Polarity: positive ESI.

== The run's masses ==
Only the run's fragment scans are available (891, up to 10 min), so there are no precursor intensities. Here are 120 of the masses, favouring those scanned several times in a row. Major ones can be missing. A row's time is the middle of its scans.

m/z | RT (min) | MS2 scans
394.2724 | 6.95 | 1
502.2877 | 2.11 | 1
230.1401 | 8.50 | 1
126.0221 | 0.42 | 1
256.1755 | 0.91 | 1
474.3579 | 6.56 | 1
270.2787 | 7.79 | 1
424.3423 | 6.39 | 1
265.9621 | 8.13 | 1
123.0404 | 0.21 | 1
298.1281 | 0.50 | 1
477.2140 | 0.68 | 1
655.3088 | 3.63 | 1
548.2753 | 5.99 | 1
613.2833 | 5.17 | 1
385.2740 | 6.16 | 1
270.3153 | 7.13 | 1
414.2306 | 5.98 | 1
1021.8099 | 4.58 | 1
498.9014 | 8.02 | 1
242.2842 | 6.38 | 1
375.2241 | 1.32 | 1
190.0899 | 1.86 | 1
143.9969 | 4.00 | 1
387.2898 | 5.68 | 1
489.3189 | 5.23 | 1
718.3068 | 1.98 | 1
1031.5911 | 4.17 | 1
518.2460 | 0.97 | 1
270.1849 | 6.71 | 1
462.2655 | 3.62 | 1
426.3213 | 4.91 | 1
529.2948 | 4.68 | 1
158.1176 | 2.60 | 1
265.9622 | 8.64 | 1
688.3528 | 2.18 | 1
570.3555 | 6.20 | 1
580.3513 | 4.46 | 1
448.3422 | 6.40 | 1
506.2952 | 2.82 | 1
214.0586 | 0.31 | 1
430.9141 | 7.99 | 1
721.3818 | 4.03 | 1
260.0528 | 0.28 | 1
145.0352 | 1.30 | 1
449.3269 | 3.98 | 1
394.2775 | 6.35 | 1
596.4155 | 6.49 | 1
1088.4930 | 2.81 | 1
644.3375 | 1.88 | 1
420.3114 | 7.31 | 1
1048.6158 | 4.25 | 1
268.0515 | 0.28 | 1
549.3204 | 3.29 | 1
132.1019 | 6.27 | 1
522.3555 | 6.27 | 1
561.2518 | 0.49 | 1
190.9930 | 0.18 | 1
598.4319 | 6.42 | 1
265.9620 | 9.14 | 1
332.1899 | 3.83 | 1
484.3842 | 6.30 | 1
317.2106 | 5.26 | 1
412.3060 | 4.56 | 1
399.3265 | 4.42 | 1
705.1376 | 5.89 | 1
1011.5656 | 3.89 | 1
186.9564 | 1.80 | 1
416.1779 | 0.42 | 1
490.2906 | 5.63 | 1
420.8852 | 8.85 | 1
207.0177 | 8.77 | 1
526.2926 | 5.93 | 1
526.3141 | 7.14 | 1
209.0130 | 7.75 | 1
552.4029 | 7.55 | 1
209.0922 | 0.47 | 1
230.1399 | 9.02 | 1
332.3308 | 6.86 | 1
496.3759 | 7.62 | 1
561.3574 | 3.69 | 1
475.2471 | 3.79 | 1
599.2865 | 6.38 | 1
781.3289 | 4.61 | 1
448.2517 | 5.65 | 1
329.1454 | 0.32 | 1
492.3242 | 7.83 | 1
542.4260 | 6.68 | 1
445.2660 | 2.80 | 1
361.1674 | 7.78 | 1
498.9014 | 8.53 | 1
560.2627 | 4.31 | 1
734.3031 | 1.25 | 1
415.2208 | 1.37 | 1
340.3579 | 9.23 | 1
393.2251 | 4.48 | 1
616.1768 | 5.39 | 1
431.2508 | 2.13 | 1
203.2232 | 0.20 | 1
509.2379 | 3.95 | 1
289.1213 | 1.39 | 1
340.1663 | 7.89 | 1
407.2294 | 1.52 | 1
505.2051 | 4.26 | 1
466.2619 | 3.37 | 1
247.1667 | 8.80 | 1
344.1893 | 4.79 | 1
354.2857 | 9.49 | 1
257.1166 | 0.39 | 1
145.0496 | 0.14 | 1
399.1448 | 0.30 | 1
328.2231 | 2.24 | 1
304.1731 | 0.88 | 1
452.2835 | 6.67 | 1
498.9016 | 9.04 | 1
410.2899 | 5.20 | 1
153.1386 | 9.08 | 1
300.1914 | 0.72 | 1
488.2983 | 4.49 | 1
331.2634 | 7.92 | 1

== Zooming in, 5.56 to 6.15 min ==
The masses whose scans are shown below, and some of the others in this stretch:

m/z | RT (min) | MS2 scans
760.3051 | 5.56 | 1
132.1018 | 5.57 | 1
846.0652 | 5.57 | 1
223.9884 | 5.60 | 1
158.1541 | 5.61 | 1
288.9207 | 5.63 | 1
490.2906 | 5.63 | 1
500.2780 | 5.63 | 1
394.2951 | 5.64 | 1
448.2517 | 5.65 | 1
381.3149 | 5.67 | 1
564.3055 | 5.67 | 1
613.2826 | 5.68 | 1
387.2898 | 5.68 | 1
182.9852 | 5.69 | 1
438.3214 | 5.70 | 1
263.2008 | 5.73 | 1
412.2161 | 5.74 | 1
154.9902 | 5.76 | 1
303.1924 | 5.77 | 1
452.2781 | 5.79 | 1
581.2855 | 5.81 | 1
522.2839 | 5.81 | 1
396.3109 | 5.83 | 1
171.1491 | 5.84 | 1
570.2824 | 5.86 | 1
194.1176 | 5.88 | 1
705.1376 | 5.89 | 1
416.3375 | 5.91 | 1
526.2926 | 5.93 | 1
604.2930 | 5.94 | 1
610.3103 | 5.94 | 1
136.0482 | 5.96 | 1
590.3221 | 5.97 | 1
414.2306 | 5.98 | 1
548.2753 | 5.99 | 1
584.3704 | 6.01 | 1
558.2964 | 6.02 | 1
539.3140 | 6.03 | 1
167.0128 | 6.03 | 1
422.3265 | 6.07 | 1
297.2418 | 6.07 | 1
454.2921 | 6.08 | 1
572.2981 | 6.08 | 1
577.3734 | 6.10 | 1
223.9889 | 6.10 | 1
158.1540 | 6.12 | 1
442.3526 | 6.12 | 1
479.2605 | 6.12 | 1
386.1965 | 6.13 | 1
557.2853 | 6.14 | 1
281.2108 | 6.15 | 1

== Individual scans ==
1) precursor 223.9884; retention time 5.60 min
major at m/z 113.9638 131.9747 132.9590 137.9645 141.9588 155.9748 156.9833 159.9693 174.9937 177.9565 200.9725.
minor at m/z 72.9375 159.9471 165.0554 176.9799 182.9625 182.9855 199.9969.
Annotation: Likely inorganic or metal-containing ion.

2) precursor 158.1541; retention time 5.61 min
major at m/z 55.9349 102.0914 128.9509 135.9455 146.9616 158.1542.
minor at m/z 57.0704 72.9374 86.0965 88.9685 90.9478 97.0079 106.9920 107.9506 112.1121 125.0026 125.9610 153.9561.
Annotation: C9H20NO+; most likely C9H19NO as [M+H]+. No structure assigned.

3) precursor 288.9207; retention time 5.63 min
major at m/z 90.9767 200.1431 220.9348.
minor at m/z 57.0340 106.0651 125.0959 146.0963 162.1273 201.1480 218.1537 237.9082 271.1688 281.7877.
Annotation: Likely inorganic or metal-containing ion. A better scan would help confirm this.

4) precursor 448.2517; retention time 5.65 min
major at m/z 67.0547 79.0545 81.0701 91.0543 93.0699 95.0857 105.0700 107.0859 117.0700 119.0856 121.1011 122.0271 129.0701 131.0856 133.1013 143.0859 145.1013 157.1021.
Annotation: Best ion formula, uncertain: C25H38NO4S+.
Annotated peaks: 157.1021 = C12H13+ | 145.1013 = C11H13+ | 143.0859 = C11H11+ | 133.1013 = C10H13+ | 131.0856 = C10H11+ | 129.0701 = C10H9+ | 122.0271 = C3H8NO2S+ | 121.1011 = C9H13+ | 119.0856 = C9H11+ | 117.0700 = C9H9+ | 107.0859 = C8H11+ | 105.0700 = C8H9+ | 95.0857 = C7H11+ | 93.0699 = C7H9+ | 91.0543 = C7H7+ | 81.0701 = C6H9+ | 79.0545 = C6H7+ | 67.0547 = C5H7+

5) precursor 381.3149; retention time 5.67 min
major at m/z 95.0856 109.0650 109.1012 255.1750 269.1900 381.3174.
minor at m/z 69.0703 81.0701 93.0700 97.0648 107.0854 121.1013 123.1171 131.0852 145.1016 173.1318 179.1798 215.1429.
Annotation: Best ion formula, uncertain: C27H41O+.
Annotated peaks: 381.3174 = precursor | 269.1900 = C19H25O+ | 255.1750 = C18H23O+ | 215.1429 = C15H19O+ | 179.1798 = C13H23+ | 173.1318 = C13H17+ | 145.1016 = C11H13+ | 131.0852 = C10H11+ | 123.1171 = C9H15+ | 121.1013 = C9H13+ | 109.1012 = C8H13+ | 109.0650 = C7H9O+ | 107.0854 = C8H11+ | 97.0648 = C6H9O+ | 95.0856 = C7H11+ | 93.0700 = C7H9+ | 81.0701 = C6H9+ | 69.0703 = C5H9+

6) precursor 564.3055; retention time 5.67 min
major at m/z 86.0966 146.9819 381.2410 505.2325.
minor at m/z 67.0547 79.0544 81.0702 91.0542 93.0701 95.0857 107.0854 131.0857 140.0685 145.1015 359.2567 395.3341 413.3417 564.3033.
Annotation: Probably LPC 20:5, C28H48NO7P, as [M+Na]+.
Annotated peaks: 564.3033 = precursor | 505.2325 = C25H39NaO7P+ (C3H9N lost) | 359.2567 = C21H36NaO3+ | 146.9819 = C2H5NaO4P+ | 145.1015 = C11H13+ | 140.0685 = C5H11NNaO2+ | 131.0857 = C10H11+ | 107.0854 = C8H11+ | 93.0701 = C7H9+ | 91.0542 = C7H7+ | 86.0966 = C5H12N+ | 81.0702 = C6H9+ | 79.0544 = C6H7+ | 67.0547 = C5H7+

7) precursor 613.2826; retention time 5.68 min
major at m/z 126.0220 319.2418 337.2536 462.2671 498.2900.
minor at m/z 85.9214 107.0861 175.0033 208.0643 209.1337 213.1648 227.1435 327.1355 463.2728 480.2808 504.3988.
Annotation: Ion formula C26H49N2O10S2+; adduct and structure open.

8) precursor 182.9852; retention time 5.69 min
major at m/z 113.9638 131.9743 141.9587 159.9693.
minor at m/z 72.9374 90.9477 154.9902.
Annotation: Likely inorganic or metal-containing ion.

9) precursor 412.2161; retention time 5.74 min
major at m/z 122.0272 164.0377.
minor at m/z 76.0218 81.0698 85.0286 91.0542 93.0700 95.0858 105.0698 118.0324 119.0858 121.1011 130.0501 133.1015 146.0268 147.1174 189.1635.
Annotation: C21H34NO5S+; most likely C21H33NO5S as [M+H]+. No structure assigned.
Structure candidates for C21H33NO5S [M+H]+, most likely first: CCCCCCCC=CC=CC=CC(CC(=O)O)SCC(NC(C)=O)C(=O)O (in silico) 0.14 | CCCCCC=CC=CC=CC(CCCC(=O)O)SCC(NC(C)=O)C(=O)O (in silico) 0.03 | none of these 0.83
Annotated peaks: 189.1635 = C14H21+ | 164.0377 = C5H10NO3S+ | 146.0268 = C5H8NO2S+ | 133.1015 = C10H13+ | 130.0501 = C5H8NO3+ | 122.0272 = C3H8NO2S+ | 119.0858 = C9H11+ | 118.0324 = C4H8NOS+ | 91.0542 = C7H7+ | 85.0286 = C4H5O2+ | 81.0698 = C6H9+ | 76.0218 = C2H6NS+

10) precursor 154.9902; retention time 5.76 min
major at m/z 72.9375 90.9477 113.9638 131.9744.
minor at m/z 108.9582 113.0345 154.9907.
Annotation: Likely inorganic or metal-containing ion.

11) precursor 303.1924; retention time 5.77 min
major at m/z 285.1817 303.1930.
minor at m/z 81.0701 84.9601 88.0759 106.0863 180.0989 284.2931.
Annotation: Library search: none. Ranked ion formulas (unconfirmed): C14H27N2O5+, score 0.70. If right, neutral C14H26N2O5, [M+H]+. If C14H27N2O5+: peaks explained: 285.1817 C14H25N2O4+, 106.0863 C4H12NO2+, 88.0759 C4H10NO+, 81.0701 C6H9+. Mass differences fit H2O to 285.1817.

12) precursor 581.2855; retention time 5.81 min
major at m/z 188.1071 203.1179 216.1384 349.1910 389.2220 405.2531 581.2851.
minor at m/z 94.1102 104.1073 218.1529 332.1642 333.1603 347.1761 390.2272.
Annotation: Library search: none. Ranked ion formulas (unconfirmed): C32H41N2O8+, score 0.37. Mass differences fit C6H8O6 to 405.2531. Fragments with one fitting formula: 104.1073 C5H14NO+.

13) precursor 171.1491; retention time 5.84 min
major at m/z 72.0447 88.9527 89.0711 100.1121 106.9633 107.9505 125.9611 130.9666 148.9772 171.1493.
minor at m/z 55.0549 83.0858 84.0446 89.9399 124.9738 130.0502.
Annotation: Ion formula C9H19N2O+; adduct and structure open. A better scan would help confirm this. Much of the strong signal is not assigned to this ion.

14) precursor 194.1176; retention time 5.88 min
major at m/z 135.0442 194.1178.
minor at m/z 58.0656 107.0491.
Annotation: [M]+ of C11H16NO2; best candidate, uncertain: (4-carboxyphenyl)methyl-trimethylazanium, C[N+](C)(C)Cc1ccc(C(=O)O)cc1.
Structure candidates for C11H16NO2 [M]+, most likely first: (4-carboxyphenyl)methyl-trimethylazanium, C[N+](C)(C)Cc1ccc(C(=O)O)cc1 0.58 | (3-carboxyphenyl)methyl-trimethylazanium, C[N+](C)(C)Cc1cccc(C(=O)O)c1 0.06 | none of these 0.36
Annotated peaks: 194.1178 = precursor | 135.0442 = C8H7O2+ (C3H9N lost) | 58.0656 = C3H8N+

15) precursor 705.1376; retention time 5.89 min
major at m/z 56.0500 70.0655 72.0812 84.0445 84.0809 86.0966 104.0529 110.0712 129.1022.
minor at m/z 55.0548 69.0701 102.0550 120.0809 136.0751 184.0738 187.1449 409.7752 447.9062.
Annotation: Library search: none. No confident formula. Fragments with one fitting formula: 129.1022 C6H13N2O+, 120.0809 C8H10N+, 110.0712 C5H8N3+, 102.0550 C4H8NO2+, 86.0966 C5H12N+, 84.0809 C5H10N+, 84.0445 C4H6NO+, 72.0812 C4H10N+, 70.0655 C4H8N+, 69.0701 C5H9+, 56.0500 C3H6N+, 55.0548 C4H7+. Possible markers: 110.0712 (histidine immonium), 84.0809 (lysine or pipecolate immonium), 84.0445 (glutamate or glutamine fragment).

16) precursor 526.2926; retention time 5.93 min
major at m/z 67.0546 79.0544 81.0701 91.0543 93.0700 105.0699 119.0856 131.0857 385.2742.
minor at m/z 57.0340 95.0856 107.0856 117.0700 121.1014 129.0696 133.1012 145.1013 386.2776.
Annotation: [M+H]+ of LPE 22:6, C27H44NO7P (rule-based lipid annotation).
Annotated peaks: 385.2742 = C25H37O3+ | 145.1013 = C11H13+ | 133.1012 = C10H13+ | 131.0857 = C10H11+ | 129.0696 = C10H9+ | 121.1014 = C9H13+ | 119.0856 = C9H11+ | 117.0700 = C9H9+ | 107.0856 = C8H11+ | 105.0699 = C8H9+ | 95.0856 = C7H11+ | 93.0700 = C7H9+ | 91.0543 = C7H7+ | 81.0701 = C6H9+ | 79.0544 = C6H7+ | 67.0546 = C5H7+ | 57.0340 = C3H5O+

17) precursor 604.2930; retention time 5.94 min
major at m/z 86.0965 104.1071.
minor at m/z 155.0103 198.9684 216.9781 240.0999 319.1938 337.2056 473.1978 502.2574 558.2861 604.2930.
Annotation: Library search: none. No confident formula. Fragments with one fitting formula: 104.1071 C5H14NO+, 86.0965 C5H12N+. Possible markers: 104.1071 (choline), 86.0965 (leucine or isoleucine immonium).

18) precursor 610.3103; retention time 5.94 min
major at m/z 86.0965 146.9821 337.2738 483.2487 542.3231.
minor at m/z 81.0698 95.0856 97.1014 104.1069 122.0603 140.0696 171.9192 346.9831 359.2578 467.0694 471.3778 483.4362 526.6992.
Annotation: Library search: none. No confident formula. Fragments with one fitting formula: 122.0603 C7H8NO+, 104.1069 C5H14NO+, 97.1014 C7H13+, 95.0856 C7H11+, 86.0965 C5H12N+, 81.0698 C6H9+. Possible markers: 86.0965 (leucine or isoleucine immonium).

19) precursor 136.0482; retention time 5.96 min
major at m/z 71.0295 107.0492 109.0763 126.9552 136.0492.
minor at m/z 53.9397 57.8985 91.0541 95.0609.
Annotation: Best ion formula, uncertain: C4H7N3NaO+. This ion alone may not settle the call.

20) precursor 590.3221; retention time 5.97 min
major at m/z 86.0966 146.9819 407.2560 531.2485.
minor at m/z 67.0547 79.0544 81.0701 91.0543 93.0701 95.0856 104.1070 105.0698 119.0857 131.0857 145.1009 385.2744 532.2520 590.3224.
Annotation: A weak lead: LPC 22:6, C30H50NO7P, [M+Na]+.
Annotated peaks: 590.3224 = precursor | 531.2485 = C27H41NaO7P+ (C3H9N lost) | 385.2744 = C25H37O3+ | 146.9819 = C2H5NaO4P+ | 131.0857 = C10H11+ | 119.0857 = C9H11+ | 105.0698 = C8H9+ | 104.1070 = C5H14NO+ | 95.0856 = C7H11+ | 93.0701 = C7H9+ | 91.0543 = C7H7+ | 86.0966 = C5H12N+ | 81.0701 = C6H9+ | 79.0544 = C6H7+ | 67.0547 = C5H7+

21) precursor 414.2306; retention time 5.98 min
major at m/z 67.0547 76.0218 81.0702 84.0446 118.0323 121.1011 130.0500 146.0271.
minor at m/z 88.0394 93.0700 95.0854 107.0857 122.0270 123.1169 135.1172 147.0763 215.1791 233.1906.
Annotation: Best ion formula, uncertain: C21H36NO5S+.
Annotated peaks: 233.1906 = C16H25O+ | 215.1791 = C16H23+ | 146.0271 = C5H8NO2S+ | 135.1172 = C10H15+ | 130.0500 = C5H8NO3+ | 123.1169 = C9H15+ | 122.0270 = C3H8NO2S+ | 121.1011 = C9H13+ | 118.0323 = C4H8NOS+ | 107.0857 = C8H11+ | 95.0854 = C7H11+ | 93.0700 = C7H9+ | 88.0394 = C3H6NO2+ | 84.0446 = C4H6NO+ | 81.0702 = C6H9+ | 76.0218 = C2H6NS+ | 67.0547 = C5H7+

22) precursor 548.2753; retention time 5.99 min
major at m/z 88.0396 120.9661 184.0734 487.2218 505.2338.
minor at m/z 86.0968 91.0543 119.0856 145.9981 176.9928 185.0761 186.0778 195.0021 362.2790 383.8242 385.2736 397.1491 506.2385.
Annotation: Appears at about the same time as scan 16, and the two masses fit one molecule, C27H44NO7P, as [M+H]+ there and [M+Na]+ here. Probably LPE 22:6, C27H44NO7P, as [M+Na]+. A better scan would help confirm this.
Annotated peaks: 505.2338 = C25H39NaO7P+ (C2H5N lost) | 487.2218 = C25H37NaO6P+ (C2H7NO lost) | 385.2736 = C25H37O3+ | 176.9928 = C3H7NaO5P+ | 145.9981 = C2H6NNaO3P+ | 119.0856 = C9H11+ | 91.0543 = C7H7+ | 88.0396 = C3H6NO2+ | 86.0968 = C5H12N+

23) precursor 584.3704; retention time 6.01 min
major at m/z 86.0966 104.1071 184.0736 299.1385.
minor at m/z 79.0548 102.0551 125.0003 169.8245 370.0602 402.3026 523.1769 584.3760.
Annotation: Best ion formula, uncertain: C31H55NO7P+.
Annotated peaks: 584.3760 = precursor | 184.0736 = C5H15NO4P+ | 125.0003 = C2H6O4P+ | 104.1071 = C5H14NO+ | 102.0551 = C4H8NO2+ | 86.0966 = C5H12N+ | 79.0548 = C6H7+

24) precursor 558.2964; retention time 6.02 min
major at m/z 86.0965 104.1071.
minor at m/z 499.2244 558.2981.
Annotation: A weak lead: LPC 18:2, C26H50NO7P, [M+K]+.
Annotated peaks: 558.2981 = precursor | 499.2244 = C23H41KO7P+ (C3H9N lost) | 104.1071 = C5H14NO+ | 86.0965 = C5H12N+

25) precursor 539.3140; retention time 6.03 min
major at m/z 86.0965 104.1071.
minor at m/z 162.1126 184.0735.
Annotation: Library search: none. No confident formula. Fragments with one fitting formula: 162.1126 C7H16NO3+, 104.1071 C5H14NO+, 86.0965 C5H12N+. Possible markers: 104.1071 (choline).

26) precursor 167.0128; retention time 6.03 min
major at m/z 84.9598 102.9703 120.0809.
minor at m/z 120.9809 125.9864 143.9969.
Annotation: Reads as calcium adduct ion (CaC5H7N2O2+).

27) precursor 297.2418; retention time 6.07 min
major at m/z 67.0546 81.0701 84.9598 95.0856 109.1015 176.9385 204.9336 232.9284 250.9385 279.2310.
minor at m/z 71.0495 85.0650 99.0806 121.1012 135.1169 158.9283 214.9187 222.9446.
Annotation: Likely inorganic or metal-containing ion.

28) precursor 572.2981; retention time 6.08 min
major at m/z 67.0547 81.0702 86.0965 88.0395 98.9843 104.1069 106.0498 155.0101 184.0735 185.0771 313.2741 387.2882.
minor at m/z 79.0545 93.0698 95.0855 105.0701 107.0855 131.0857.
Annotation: A weak lead: LPS 22:5, C28H46NO9P, [M+H]+.
Annotated peaks: 313.2741 = C19H37O3+ | 184.0735 = C5H15NO4P+ | 155.0101 = C3H8O5P+ | 131.0857 = C10H11+ | 107.0855 = C8H11+ | 106.0498 = C3H8NO3+ | 105.0701 = C8H9+ | 104.1069 = C5H14NO+ | 98.9843 = H4O4P+ | 95.0855 = C7H11+ | 93.0698 = C7H9+ | 88.0395 = C3H6NO2+ | 86.0965 = C5H12N+ | 81.0702 = C6H9+ | 79.0545 = C6H7+ | 67.0547 = C5H7+

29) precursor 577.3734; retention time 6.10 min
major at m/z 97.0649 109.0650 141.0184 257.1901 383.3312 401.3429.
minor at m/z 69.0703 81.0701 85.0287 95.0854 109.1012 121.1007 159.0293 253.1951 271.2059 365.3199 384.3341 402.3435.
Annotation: C33H53O8+; most likely C33H52O8 as [M+H]+. No structure assigned.
Annotated peaks: 401.3429 = C27H45O2+ | 383.3312 = C27H43O+ | 365.3199 = C27H41+ | 271.2059 = C19H27O+ | 257.1901 = C18H25O+ | 253.1951 = C19H25+ | 159.0293 = C6H7O5+ | 141.0184 = C6H5O4+ | 121.1007 = C9H13+ | 109.1012 = C8H13+ | 109.0650 = C7H9O+ | 97.0649 = C6H9O+ | 95.0854 = C7H11+ | 85.0287 = C4H5O2+ | 81.0701 = C6H9+ | 69.0703 = C5H9+

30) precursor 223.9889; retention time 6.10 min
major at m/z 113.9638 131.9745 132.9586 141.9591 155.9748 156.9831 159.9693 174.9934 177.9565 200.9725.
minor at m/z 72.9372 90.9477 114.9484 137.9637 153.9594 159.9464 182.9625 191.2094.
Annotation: Likely inorganic or metal-containing ion.

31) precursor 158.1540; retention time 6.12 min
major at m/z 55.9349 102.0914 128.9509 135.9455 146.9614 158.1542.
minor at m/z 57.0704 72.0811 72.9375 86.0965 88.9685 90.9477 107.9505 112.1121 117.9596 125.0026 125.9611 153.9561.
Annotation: C9H20NO+; most likely C9H19NO as [M+H]+. No structure assigned.

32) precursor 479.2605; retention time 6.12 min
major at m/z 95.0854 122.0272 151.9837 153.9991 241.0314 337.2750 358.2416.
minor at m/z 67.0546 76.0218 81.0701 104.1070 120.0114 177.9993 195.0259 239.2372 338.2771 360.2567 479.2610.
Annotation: [M+H]+ of C22H42N2O5S2; probably CCCCCCCCCCCCCCCC(=O)NC(CSSCC(N)C(=O)O)C(=O)O or a near isomer.
Annotated peaks: 479.2610 = precursor | 360.2567 = C19H38NO3S+ | 358.2416 = C19H36NO3S+ | 337.2750 = C21H37O3+ | 239.2372 = C16H31O+ | 177.9993 = C5H8NO2S2+ | 153.9991 = C3H8NO2S2+ | 151.9837 = C3H6NO2S2+ | 122.0272 = C3H8NO2S+ | 120.0114 = C3H6NO2S+ | 104.1070 = C5H14NO+ | 95.0854 = C7H11+ | 81.0701 = C6H9+ | 76.0218 = C2H6NS+ | 67.0546 = C5H7+

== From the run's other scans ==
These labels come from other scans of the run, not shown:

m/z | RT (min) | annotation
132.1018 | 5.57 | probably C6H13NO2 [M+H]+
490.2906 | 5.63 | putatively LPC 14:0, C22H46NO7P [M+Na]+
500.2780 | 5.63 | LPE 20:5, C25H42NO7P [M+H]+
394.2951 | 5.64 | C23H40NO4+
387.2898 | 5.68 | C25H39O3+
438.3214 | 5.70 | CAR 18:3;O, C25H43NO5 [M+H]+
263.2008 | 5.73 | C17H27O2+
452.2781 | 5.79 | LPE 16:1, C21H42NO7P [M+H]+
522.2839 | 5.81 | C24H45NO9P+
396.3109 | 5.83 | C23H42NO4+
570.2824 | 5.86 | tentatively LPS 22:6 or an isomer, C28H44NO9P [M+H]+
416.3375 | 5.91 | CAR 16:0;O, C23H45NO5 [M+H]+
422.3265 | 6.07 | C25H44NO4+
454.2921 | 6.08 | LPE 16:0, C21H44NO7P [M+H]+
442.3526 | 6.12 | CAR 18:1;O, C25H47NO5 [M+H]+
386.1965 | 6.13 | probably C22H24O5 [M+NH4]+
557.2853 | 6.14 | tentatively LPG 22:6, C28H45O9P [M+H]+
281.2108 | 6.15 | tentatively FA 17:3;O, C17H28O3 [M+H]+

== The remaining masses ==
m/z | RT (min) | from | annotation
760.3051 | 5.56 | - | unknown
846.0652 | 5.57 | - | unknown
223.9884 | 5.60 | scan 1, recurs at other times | probably an inorganic or metal-containing ion (perhaps background, or a peak's tail)
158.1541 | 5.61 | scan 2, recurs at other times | probably C9H19NO [M+H]+ (perhaps background, or a peak's tail)
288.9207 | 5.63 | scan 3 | probably an inorganic or metal-containing ion
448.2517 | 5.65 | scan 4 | tentatively C25H38NO4S+
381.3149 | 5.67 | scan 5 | tentatively C27H41O+
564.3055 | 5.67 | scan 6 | likely LPC 20:5, C28H48NO7P [M+Na]+
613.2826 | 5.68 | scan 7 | probably C26H49N2O10S2+
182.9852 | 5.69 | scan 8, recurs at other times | probably an inorganic or metal-containing ion (perhaps background, or a peak's tail)
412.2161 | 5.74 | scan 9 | probably C21H33NO5S [M+H]+
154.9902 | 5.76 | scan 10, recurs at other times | probably an inorganic or metal-containing ion (perhaps background, or a peak's tail)
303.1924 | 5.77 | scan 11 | unknown
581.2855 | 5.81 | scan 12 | unknown
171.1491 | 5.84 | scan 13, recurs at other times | probably C9H19N2O+ (the spectrum may be mixed) (perhaps background, or a peak's tail)
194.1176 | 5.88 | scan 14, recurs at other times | tentatively (4-carboxyphenyl)methyl-trimethylazanium, C11H16NO2 [M]+, usually a lab contaminant (perhaps background, or a peak's tail)
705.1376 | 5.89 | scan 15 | unknown
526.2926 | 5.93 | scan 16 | LPE 22:6, C27H44NO7P [M+H]+
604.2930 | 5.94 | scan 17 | unknown
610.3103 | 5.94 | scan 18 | unknown
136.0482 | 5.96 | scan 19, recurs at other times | tentatively C4H7N3NaO+ (perhaps background, or a peak's tail)
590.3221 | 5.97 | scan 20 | tentatively LPC 22:6, C30H50NO7P [M+Na]+
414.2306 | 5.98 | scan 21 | tentatively C21H36NO5S+
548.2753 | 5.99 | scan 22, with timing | probably [M+Na]+ of the molecule that gives 526.2926 (LPE 22:6)
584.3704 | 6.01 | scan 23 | tentatively C31H55NO7P+
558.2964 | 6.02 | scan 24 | tentatively LPC 18:2, C26H50NO7P [M+K]+
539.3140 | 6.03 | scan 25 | unknown
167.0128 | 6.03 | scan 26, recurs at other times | probably a calcium adduct ion (perhaps background, or a peak's tail)
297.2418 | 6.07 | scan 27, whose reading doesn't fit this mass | unknown
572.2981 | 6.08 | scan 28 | tentatively LPS 22:5, C28H46NO9P [M+H]+
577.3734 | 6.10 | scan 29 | probably C33H52O8 [M+H]+
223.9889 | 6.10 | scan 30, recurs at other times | probably an inorganic or metal-containing ion (perhaps background, or a peak's tail)
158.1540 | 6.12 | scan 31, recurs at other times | probably C9H19NO [M+H]+ (perhaps background, or a peak's tail)
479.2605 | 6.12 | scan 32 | likely CCCCCCCCCCCCCCCC(=O)NC(CSSCC(N)C(=O)O)C(=O)O or an isomer, C22H42N2O5S2 [M+H]+

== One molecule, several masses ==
- At 5.93 min, 2 masses probably come from one molecule, LPE 22:6 (C27H44NO7P): 526.2926 [M+H]+ and 548.2753 [M+Na]+.